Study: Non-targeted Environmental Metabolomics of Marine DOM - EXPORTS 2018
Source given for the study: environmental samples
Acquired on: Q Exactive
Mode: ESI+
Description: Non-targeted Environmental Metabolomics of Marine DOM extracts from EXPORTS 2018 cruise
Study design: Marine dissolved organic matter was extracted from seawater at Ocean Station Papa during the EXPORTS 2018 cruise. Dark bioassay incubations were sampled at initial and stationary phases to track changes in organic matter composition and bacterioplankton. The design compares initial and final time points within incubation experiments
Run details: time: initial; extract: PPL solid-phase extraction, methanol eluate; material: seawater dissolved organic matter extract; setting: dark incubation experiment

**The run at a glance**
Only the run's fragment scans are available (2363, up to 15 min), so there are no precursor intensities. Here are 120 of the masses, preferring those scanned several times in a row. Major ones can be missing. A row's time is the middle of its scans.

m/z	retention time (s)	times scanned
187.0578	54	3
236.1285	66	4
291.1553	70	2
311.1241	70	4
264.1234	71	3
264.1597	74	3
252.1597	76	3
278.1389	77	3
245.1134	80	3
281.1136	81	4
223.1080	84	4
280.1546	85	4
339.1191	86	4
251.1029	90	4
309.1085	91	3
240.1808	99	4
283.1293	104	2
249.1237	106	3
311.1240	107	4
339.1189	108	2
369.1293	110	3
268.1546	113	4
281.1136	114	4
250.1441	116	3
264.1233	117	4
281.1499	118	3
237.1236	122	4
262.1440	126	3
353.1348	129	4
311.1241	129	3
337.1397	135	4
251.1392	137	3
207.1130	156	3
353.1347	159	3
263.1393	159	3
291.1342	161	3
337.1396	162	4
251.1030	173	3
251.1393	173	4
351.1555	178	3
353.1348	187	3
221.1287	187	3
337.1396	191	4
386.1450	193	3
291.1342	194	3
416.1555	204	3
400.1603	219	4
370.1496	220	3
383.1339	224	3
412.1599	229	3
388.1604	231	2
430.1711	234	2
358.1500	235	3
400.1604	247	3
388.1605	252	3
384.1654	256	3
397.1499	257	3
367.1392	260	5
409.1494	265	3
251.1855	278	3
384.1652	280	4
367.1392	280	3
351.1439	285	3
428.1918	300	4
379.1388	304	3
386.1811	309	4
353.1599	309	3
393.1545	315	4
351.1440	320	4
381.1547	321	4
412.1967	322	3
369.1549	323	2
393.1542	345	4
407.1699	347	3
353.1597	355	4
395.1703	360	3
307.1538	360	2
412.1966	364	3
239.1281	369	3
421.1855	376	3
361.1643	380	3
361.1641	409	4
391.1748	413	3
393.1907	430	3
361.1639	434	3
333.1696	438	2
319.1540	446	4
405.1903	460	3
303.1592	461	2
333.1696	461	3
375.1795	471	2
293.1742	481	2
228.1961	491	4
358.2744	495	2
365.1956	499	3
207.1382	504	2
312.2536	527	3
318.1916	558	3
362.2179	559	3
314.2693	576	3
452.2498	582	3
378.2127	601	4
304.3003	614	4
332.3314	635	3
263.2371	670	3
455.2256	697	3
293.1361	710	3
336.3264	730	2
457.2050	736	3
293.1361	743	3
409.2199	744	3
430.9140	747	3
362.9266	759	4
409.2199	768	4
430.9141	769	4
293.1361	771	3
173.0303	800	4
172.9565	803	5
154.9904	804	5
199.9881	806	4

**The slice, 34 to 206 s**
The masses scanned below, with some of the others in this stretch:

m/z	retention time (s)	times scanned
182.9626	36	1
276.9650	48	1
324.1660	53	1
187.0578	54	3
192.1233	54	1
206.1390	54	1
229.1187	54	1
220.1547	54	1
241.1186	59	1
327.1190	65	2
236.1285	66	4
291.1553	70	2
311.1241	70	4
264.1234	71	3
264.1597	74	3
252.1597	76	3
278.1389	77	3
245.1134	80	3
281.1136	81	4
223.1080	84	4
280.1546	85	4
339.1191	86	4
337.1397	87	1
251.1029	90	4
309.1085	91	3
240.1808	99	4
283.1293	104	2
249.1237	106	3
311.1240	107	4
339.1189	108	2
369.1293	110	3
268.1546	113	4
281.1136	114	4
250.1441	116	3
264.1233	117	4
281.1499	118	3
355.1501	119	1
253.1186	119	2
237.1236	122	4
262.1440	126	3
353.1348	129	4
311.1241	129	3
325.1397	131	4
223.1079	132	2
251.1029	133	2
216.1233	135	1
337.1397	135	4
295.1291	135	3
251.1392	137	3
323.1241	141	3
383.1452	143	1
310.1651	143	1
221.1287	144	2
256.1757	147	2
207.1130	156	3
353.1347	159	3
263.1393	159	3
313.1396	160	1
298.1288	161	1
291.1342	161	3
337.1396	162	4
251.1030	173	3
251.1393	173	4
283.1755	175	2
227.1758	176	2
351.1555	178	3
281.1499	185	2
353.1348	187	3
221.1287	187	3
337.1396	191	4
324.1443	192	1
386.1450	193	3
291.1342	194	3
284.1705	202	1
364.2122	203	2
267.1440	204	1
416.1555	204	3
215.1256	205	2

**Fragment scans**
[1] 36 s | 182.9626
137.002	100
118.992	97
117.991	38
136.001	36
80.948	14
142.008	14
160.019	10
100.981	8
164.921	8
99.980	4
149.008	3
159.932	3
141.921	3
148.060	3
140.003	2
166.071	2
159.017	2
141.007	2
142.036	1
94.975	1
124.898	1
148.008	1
Reads as inorganic or metal-containing ion. A better scan would help confirm this.

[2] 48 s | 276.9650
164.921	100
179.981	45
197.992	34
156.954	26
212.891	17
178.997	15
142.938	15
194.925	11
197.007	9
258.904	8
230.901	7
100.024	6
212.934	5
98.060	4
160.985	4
Reads as inorganic or metal-containing ion.

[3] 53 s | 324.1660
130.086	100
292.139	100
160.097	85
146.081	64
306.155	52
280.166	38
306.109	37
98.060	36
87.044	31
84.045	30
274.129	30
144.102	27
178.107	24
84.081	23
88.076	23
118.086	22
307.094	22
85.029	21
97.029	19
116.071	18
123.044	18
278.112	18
Composition C13H26NO8+; not identified further.
Fragment ions:
  84.045 C4H6NO+
  84.081 C5H10N+
  85.029 C4H5O2+
  87.044 C4H7O2+
  88.076 C4H10NO+
  97.029 C5H5O2+
  98.060 C5H8NO+
  116.071 C5H10NO2+
  118.086 C5H12NO2+
  123.044 C7H7O2+
  130.086 C6H12NO2+
  144.102 C7H14NO2+
  146.081 C6H12NO3+
  160.097 C7H14NO3+
  178.107 C7H16NO4+
  274.129 C12H20NO6+
  292.139 C12H22NO7+
  306.155 C13H24NO7+

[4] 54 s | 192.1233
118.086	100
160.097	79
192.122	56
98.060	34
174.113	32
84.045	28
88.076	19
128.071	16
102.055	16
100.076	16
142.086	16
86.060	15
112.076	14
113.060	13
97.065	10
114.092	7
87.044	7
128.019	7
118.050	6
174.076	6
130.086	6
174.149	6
Composition C8H18NO4+; not identified further.
Fragment ions:
  84.045 C4H6NO+
  86.060 C4H8NO+
  87.044 C4H7O2+
  88.076 C4H10NO+
  97.065 C6H9O+
  98.060 C5H8NO+
  100.076 C5H10NO+
  102.055 C4H8NO2+
  112.076 C6H10NO+
  113.060 C6H9O2+
  114.092 C6H12NO+
  118.050 C4H8NO3+
  118.086 C5H12NO2+
  128.071 C6H10NO2+
  130.086 C6H12NO2+
  142.086 C7H12NO2+
  160.097 C7H14NO3+
  174.113 C8H16NO3+
  192.122 C8H18NO4+ (precursor)

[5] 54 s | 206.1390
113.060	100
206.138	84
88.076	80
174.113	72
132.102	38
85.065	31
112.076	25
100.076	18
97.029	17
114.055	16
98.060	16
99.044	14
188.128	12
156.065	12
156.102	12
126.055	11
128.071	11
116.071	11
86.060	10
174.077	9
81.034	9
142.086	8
Composition C9H20NO4+; not identified further.
Fragment ions:
  81.034 C5H5O+
  85.065 C5H9O+
  86.060 C4H8NO+
  88.076 C4H10NO+
  97.029 C5H5O2+
  98.060 C5H8NO+
  99.044 C5H7O2+
  100.076 C5H10NO+
  112.076 C6H10NO+
  113.060 C6H9O2+
  116.071 C5H10NO2+
  126.055 C6H8NO2+
  128.071 C6H10NO2+
  132.102 C6H14NO2+
  142.086 C7H12NO2+
  156.102 C8H14NO2+
  174.113 C8H16NO3+
  188.128 C9H18NO3+
  206.138 C9H20NO4+ (precursor)

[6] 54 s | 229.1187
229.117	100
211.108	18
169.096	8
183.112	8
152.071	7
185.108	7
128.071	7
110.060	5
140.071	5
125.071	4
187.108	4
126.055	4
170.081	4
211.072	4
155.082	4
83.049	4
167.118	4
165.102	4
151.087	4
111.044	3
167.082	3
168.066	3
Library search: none. Formula: undetermined. Neutral losses: H2O to 211.108, C2H2O to 187.108, CH2O2 to 183.112, CH2O2 + H2O to 165.102. By mass alone: 170.081 C8H12NO3+, 168.066 C8H10NO3+, 167.118 C9H15N2O+, 167.082 C8H11N2O2+, 165.102 C9H13N2O+, 155.082 C7H11N2O2+, 152.071 C8H10NO2+, 151.087 C8H11N2O+, 140.071 C7H10NO2+, 128.071 C6H10NO2+, 126.055 C6H8NO2+, 125.071 C6H9N2O+, 111.044 C6H7O2+, 110.060 C6H8NO+, 83.049 C5H7O+.

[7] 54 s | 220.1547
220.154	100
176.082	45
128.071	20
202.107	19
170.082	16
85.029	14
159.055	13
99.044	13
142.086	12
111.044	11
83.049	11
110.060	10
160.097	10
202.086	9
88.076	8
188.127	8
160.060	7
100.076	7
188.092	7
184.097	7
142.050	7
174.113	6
Best ion formula, uncertain: C10H22NO4+. A better scan would help confirm this.

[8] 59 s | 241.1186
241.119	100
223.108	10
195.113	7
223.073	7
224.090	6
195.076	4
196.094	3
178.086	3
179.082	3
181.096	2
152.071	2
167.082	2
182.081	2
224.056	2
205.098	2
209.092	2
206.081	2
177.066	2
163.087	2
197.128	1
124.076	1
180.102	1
Composition C11H17N2O4+; not identified further.
Fragment ions:
  124.076 C7H10NO+
  152.071 C8H10NO2+
  163.087 C9H11N2O+
  167.082 C8H11N2O2+
  177.066 C9H9N2O2+
  178.086 C10H12NO2+
  179.082 C9H11N2O2+
  180.102 C10H14NO2+
  182.081 C9H12NO3+
  195.076 C9H11N2O3+
  195.113 C10H15N2O2+
  197.128 C10H17N2O2+
  205.098 C11H13N2O2+
  206.081 C11H12NO3+
  209.092 C10H13N2O3+
  223.108 C11H15N2O3+
  241.119 C11H17N2O4+ (precursor)

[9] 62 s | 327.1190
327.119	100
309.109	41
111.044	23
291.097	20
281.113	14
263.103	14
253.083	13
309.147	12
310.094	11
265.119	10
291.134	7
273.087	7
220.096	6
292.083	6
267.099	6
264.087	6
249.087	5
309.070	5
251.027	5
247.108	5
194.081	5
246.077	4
Ion C14H19N2O7+, likely [M+H]+ of C14H18N2O7; structure open.
Fragment ions:
  111.044 C6H7O2+
  194.081 C10H12NO3+
  220.096 C12H14NO3+
  246.077 C13H12NO4+
  247.108 C13H15N2O3+
  249.087 C12H13N2O4+
  253.083 C11H13N2O5+
  263.103 C13H15N2O4+
  264.087 C13H14NO5+
  265.119 C13H17N2O4+
  273.087 C14H13N2O4+
  281.113 C13H17N2O5+
  291.097 C14H15N2O5+
  309.109 C14H17N2O6+
  327.119 C14H19N2O7+ (precursor)

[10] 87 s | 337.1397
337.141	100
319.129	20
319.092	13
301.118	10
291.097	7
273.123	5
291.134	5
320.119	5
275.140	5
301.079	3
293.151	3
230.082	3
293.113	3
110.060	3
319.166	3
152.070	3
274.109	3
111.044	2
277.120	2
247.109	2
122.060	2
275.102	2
Best ion formula, uncertain: C16H21N2O6+.
Fragment ions:
  110.060 C6H8NO+
  111.044 C6H7O2+
  122.060 C7H8NO+
  152.070 C8H10NO2+
  230.082 C13H12NO3+
  273.123 C15H17N2O3+
  275.102 C14H15N2O4+
  275.140 C15H19N2O3+
  291.134 C15H19N2O4+
  293.113 C14H17N2O5+
  301.118 C16H17N2O4+
  319.129 C16H19N2O5+
  337.141 C16H21N2O6+ (precursor)

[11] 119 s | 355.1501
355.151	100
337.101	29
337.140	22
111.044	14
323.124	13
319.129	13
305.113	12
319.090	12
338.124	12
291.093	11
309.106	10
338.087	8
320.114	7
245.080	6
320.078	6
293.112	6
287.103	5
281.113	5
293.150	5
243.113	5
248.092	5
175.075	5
Best ion formula, uncertain: C16H23N2O7+. This ion alone may not settle the call.
Fragment ions:
  111.044 C6H7O2+
  175.075 C11H11O2+
  243.113 C14H15N2O2+
  245.080 C14H13O4+
  248.092 C13H14NO4+
  281.113 C13H17N2O5+
  287.103 C15H15N2O4+
  293.150 C15H21N2O4+
  305.113 C15H17N2O5+
  319.129 C16H19N2O5+
  320.114 C16H18NO6+
  323.124 C15H19N2O6+
  337.140 C16H21N2O6+
  338.124 C16H20NO7+
  355.151 C16H23N2O7+ (precursor)

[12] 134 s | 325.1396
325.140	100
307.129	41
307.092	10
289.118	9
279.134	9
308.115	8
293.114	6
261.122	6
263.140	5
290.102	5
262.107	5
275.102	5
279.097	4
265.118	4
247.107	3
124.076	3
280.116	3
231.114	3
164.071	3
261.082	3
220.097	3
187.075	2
Composition C15H21N2O6+; not identified further.
Fragment ions:
  124.076 C7H10NO+
  164.071 C9H10NO2+
  187.075 C12H11O2+
  220.097 C12H14NO3+
  262.107 C14H16NO4+
  263.140 C14H19N2O3+
  265.118 C13H17N2O4+
  275.102 C14H15N2O4+
  279.097 C13H15N2O5+
  279.134 C14H19N2O4+
  289.118 C15H17N2O4+
  290.102 C15H16NO5+
  293.114 C14H17N2O5+
  307.129 C15H19N2O5+
  325.140 C15H21N2O6+ (precursor)

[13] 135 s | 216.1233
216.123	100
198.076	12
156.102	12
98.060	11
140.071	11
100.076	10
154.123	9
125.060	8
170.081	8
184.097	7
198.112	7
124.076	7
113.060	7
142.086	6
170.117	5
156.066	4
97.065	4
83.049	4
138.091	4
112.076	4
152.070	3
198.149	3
Composition C10H18NO4+; not identified further.
Fragment ions:
  83.049 C5H7O+
  97.065 C6H9O+
  98.060 C5H8NO+
  100.076 C5H10NO+
  112.076 C6H10NO+
  113.060 C6H9O2+
  124.076 C7H10NO+
  125.060 C7H9O2+
  138.091 C8H12NO+
  140.071 C7H10NO2+
  142.086 C7H12NO2+
  152.070 C8H10NO2+
  154.123 C9H16NO+
  156.066 C7H10NO3+
  156.102 C8H14NO2+
  170.081 C8H12NO3+
  170.117 C9H16NO2+
  184.097 C9H14NO3+
  198.112 C10H16NO3+
  216.123 C10H18NO4+ (precursor)

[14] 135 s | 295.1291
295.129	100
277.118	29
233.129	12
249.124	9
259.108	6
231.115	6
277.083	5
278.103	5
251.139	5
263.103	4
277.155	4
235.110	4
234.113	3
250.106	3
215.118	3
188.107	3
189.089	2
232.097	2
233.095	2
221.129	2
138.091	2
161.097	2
Composition C14H19N2O5+; not identified further.
Fragment ions:
  138.091 C8H12NO+
  161.097 C11H13O+
  188.107 C12H14NO+
  215.118 C13H15N2O+
  221.129 C12H17N2O2+
  232.097 C13H14NO3+
  233.129 C13H17N2O2+
  234.113 C13H16NO3+
  249.124 C13H17N2O3+
  251.139 C13H19N2O3+
  259.108 C14H15N2O3+
  263.103 C13H15N2O4+
  277.118 C14H17N2O4+
  278.103 C14H16NO5+
  295.129 C14H19N2O5+ (precursor)

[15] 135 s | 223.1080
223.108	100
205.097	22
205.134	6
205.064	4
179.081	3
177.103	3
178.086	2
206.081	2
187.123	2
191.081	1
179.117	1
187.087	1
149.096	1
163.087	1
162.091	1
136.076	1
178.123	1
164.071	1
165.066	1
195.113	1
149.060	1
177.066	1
Ion C11H15N2O3+, likely [M+H]+ of C11H14N2O3; structure open.
Fragment ions:
  149.096 C10H13O+
  162.091 C10H12NO+
  163.087 C9H11N2O+
  177.103 C10H13N2O+
  178.086 C10H12NO2+
  179.081 C9H11N2O2+
  179.117 C10H15N2O+
  187.087 C11H11N2O+
  191.081 C10H11N2O2+
  205.097 C11H13N2O2+
  206.081 C11H12NO3+
  223.108 C11H15N2O3+ (precursor)

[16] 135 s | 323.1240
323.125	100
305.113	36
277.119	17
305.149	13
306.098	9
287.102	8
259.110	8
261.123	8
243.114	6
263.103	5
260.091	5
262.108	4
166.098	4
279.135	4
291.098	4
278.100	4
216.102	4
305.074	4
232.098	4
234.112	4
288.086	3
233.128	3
Composition C15H19N2O6+; not identified further.
Fragment ions:
  166.098 C10H14O2+•
  216.102 C13H14NO2+
  232.098 C13H14NO3+
  233.128 C13H17N2O2+
  234.112 C13H16NO3+
  261.123 C14H17N2O3+
  262.108 C14H16NO4+
  263.103 C13H15N2O4+
  277.119 C14H17N2O4+
  279.135 C14H19N2O4+
  288.086 C15H14NO5+
  291.098 C14H15N2O5+
  305.113 C15H17N2O5+
  306.098 C15H16NO6+
  323.125 C15H19N2O6+ (precursor)

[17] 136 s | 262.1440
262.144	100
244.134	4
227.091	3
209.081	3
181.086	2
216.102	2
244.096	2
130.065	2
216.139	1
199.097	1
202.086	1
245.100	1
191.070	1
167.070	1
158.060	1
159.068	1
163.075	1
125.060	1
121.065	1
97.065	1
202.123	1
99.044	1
Composition C15H20NO3+; not identified further.
Possible structures for C15H19NO3 [M+H]+ (probability):
  O=C1C=C2C(CCN3C(=O)CC4CCCCC243)CO1 0.16
  other 0.84
Fragment ions:
  97.065 C6H9O+
  99.044 C5H7O2+
  121.065 C8H9O+
  125.060 C7H9O2+
  130.065 C9H8N+
  158.060 C10H8NO+
  159.068 C10H9NO+•
  163.075 C10H11O2+
  167.070 C9H11O3+
  181.086 C10H13O3+
  191.070 C11H11O3+
  202.086 C12H12NO2+
  202.123 C13H16NO+
  216.102 C13H14NO2+
  216.139 C14H18NO+
  244.134 C15H18NO2+
  262.144 C15H20NO3+ (precursor)

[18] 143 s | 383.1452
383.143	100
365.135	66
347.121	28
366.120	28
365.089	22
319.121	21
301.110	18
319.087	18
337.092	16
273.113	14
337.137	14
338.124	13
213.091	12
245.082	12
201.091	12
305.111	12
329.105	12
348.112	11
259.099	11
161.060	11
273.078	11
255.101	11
Best ion formula, uncertain: C17H23N2O8+.
Fragment ions:
  161.060 C10H9O2+
  201.091 C13H13O2+
  213.091 C14H13O2+
  245.082 C14H13O4+
  255.101 C16H15O3+
  273.113 C16H17O4+
  305.111 C12H19NO8+•
  337.092 C16H17O8+
  338.124 C16H20NO7+
  365.135 C17H21N2O7+
  383.143 C17H23N2O8+ (precursor)

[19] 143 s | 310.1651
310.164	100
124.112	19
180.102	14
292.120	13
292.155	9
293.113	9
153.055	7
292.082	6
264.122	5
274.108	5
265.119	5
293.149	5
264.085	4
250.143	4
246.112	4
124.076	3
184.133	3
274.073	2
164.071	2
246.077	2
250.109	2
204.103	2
Best ion formula, uncertain: C16H24NO5+.
Fragment ions:
  124.076 C7H10NO+
  124.112 C8H14N+
  153.055 C8H9O3+
  164.071 C9H10NO2+
  180.102 C10H14NO2+
  184.133 C10H18NO2+
  204.103 C12H14NO2+
  246.112 C14H16NO3+
  250.109 C13H16NO4+
  250.143 C14H20NO3+
  264.122 C14H18NO4+
  292.155 C16H22NO4+
  310.164 C16H24NO5+ (precursor)

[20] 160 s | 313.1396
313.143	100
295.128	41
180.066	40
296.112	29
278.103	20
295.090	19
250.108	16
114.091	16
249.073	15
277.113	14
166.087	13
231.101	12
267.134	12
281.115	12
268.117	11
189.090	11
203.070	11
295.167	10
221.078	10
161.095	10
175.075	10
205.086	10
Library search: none. Formula: undetermined. Neutral losses: H2O to 295.128, H2O + NH3 to 278.103, CH3NO to 268.117, CH2O2 to 267.134. By mass alone: 166.087 C9H12NO2+, 114.091 C6H12NO+.

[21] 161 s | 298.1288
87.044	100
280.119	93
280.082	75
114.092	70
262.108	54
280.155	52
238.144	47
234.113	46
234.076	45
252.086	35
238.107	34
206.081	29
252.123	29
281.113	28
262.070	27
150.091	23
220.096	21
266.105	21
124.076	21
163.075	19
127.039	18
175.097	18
Composition C14H20NO6+; not identified further.
Fragment ions:
  87.044 C4H7O2+
  114.092 C6H12NO+
  124.076 C7H10NO+
  127.039 C6H7O3+
  150.091 C9H12NO+
  163.075 C10H11O2+
  175.097 C8H15O4+
  206.081 C11H12NO3+
  220.096 C12H14NO3+
  234.076 C12H12NO4+
  234.113 C13H16NO3+
  238.107 C12H16NO4+
  252.086 C12H14NO5+
  252.123 C13H18NO4+
  262.108 C14H16NO4+
  280.119 C14H18NO5+

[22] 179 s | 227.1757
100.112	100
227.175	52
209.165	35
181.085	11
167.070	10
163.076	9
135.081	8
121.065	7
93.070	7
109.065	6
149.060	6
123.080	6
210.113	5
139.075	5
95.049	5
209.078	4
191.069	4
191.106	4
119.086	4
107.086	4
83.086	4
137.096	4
Best ion formula, uncertain: C12H23N2O2+.
Fragment ions:
  93.070 C7H9+
  95.049 C6H7O+
  100.112 C6H14N+
  109.065 C7H9O+
  119.086 C9H11+
  121.065 C8H9O+
  135.081 C9H11O+
  139.075 C8H11O2+
  209.165 C12H21N2O+
  227.175 C12H23N2O2+ (precursor)

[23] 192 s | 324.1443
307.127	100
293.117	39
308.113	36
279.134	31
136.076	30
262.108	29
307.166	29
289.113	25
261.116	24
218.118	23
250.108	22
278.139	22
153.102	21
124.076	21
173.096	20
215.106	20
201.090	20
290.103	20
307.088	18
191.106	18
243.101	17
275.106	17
Best ion formula, uncertain: C16H22NO6+.
Fragment ions:
  124.076 C7H10NO+
  136.076 C8H10NO+
  173.096 C12H13O+
  191.106 C12H15O2+
  201.090 C13H13O2+
  215.106 C14H15O2+
  218.118 C13H16NO2+
  243.101 C15H15O3+
  250.108 C13H16NO4+
  262.108 C14H16NO4+
  278.139 C15H20NO4+
  290.103 C15H16NO5+
  308.113 C15H18NO6+

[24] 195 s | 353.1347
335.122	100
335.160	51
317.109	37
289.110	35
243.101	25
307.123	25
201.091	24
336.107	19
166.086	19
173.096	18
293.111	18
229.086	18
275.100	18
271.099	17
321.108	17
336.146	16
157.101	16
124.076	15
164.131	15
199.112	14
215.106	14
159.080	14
Best ion formula, uncertain: C16H21N2O7+.

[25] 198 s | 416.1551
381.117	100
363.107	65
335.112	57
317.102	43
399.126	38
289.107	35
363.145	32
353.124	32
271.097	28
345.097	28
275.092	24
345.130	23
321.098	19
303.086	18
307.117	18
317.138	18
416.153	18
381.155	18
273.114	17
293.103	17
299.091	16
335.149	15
Ion C18H26NO10+, likely [M+NH4]+ of C18H22O10; structure open.
Fragment ions:
  271.097 C16H15O4+
  275.092 C15H15O5+
  289.107 C16H17O5+
  293.103 C15H17O6+
  299.091 C17H15O5+
  307.117 C16H19O6+
  317.102 C17H17O6+
  335.112 C17H19O7+
  345.097 C18H17O7+
  353.124 C17H21O8+
  363.107 C18H19O8+
  416.153 C18H26NO10+ (precursor)

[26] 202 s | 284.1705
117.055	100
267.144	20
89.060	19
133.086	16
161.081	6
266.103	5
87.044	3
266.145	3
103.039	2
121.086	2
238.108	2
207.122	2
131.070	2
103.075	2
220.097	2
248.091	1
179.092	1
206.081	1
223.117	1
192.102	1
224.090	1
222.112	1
Tentatively COC(=O)COCCOCCOCCOCCO (C11H22O7, [M+NH4]+). Class: Carboxylic acids and derivatives.
Possible structures for C11H22O7 [M+NH4]+ (probability):
  COC(=O)COCCOCCOCCOCCO 0.69
  other 0.31
Fragment ions:
  89.060 C4H9O2+
  117.055 C5H9O3+
  133.086 C6H13O3+
  267.144 C11H23O7+

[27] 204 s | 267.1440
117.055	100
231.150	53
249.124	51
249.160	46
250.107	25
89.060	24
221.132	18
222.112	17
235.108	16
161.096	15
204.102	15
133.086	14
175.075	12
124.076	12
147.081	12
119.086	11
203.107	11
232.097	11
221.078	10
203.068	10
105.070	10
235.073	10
Appears at about the same time as scan 26, and together they fit one molecule, C11H22O7, as [M+NH4]+ there and [M+H]+ here. Without that clue: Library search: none. Formula: undetermined. By mass alone: 133.086 C6H13O3+, 124.076 C7H10NO+, 117.055 C5H9O3+, 89.060 C4H9O2+. Often a marker: 89.060 (polyethylene glycol unit); isomers are possible.

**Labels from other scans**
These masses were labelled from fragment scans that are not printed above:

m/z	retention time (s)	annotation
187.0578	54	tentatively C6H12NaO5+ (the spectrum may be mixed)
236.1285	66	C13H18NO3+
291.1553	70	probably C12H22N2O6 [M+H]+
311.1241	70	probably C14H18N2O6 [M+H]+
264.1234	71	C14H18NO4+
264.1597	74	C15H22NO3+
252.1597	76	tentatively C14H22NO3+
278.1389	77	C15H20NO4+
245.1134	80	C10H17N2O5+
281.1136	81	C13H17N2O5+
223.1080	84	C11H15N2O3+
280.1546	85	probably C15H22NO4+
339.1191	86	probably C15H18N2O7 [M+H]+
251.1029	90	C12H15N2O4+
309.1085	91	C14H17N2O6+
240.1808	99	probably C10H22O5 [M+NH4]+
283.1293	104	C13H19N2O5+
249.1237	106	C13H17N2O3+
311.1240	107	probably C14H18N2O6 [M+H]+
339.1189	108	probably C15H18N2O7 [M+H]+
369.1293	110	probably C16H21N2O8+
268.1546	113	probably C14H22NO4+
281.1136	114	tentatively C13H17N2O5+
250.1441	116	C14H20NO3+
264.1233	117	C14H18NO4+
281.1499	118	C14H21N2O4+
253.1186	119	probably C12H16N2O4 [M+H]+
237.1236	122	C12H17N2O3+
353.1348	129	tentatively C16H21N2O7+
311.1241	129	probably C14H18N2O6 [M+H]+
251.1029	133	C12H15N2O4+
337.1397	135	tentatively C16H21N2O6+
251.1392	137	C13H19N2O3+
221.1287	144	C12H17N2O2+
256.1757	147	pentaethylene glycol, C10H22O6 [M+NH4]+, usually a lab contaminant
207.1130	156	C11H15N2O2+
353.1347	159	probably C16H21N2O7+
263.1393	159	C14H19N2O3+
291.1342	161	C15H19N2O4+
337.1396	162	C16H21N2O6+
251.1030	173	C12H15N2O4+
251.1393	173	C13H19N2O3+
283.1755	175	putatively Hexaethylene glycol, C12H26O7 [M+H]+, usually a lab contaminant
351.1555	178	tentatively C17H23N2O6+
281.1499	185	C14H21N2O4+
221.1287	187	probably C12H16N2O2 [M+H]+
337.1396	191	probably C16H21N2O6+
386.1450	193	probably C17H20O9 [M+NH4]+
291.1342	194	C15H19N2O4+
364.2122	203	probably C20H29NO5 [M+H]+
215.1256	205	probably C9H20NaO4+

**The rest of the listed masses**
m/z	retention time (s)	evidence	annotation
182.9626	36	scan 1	probably an inorganic or metal-containing ion
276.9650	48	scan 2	probably an inorganic or metal-containing ion
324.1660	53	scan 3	C13H26NO8+
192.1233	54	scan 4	C8H18NO4+
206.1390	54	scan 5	C9H20NO4+
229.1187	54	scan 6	no label
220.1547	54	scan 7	tentatively C10H22NO4+
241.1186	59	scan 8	C11H17N2O4+
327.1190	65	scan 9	probably C14H18N2O7 [M+H]+
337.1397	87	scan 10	tentatively C16H21N2O6+
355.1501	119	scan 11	tentatively C16H23N2O7+
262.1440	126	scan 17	C15H20NO3+
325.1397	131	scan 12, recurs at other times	C15H21N2O6+ (perhaps background, or a peak's tail)
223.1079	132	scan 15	probably C11H14N2O3 [M+H]+
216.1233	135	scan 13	C10H18NO4+
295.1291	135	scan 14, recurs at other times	C14H19N2O5+ (perhaps background, or a peak's tail)
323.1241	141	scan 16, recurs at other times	C15H19N2O6+ (perhaps background, or a peak's tail)
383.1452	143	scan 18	tentatively C17H23N2O8+
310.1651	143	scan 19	tentatively C16H24NO5+
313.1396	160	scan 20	no label
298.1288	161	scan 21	C14H20NO6+
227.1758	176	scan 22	tentatively C12H23N2O2+
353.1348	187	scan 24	tentatively C16H21N2O7+
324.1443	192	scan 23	tentatively C16H22NO6+
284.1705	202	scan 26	tentatively COC(=O)COCCOCCOCCOCCO, C11H22O7 [M+NH4]+, usually a lab contaminant
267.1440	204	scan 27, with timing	probably [M+H]+ of the molecule that gives 284.1705 (tentatively COC(=O)COCCOCCOCCOCCO), usually a lab contaminant
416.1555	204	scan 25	probably C18H22O10 [M+NH4]+

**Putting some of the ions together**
- At 202 s, 2 masses probably come from one molecule, tentatively COC(=O)COCCOCCOCCOCCO (C11H22O7), usually a lab contaminant: 284.1705 [M+NH4]+ and 267.1440 [M+H]+.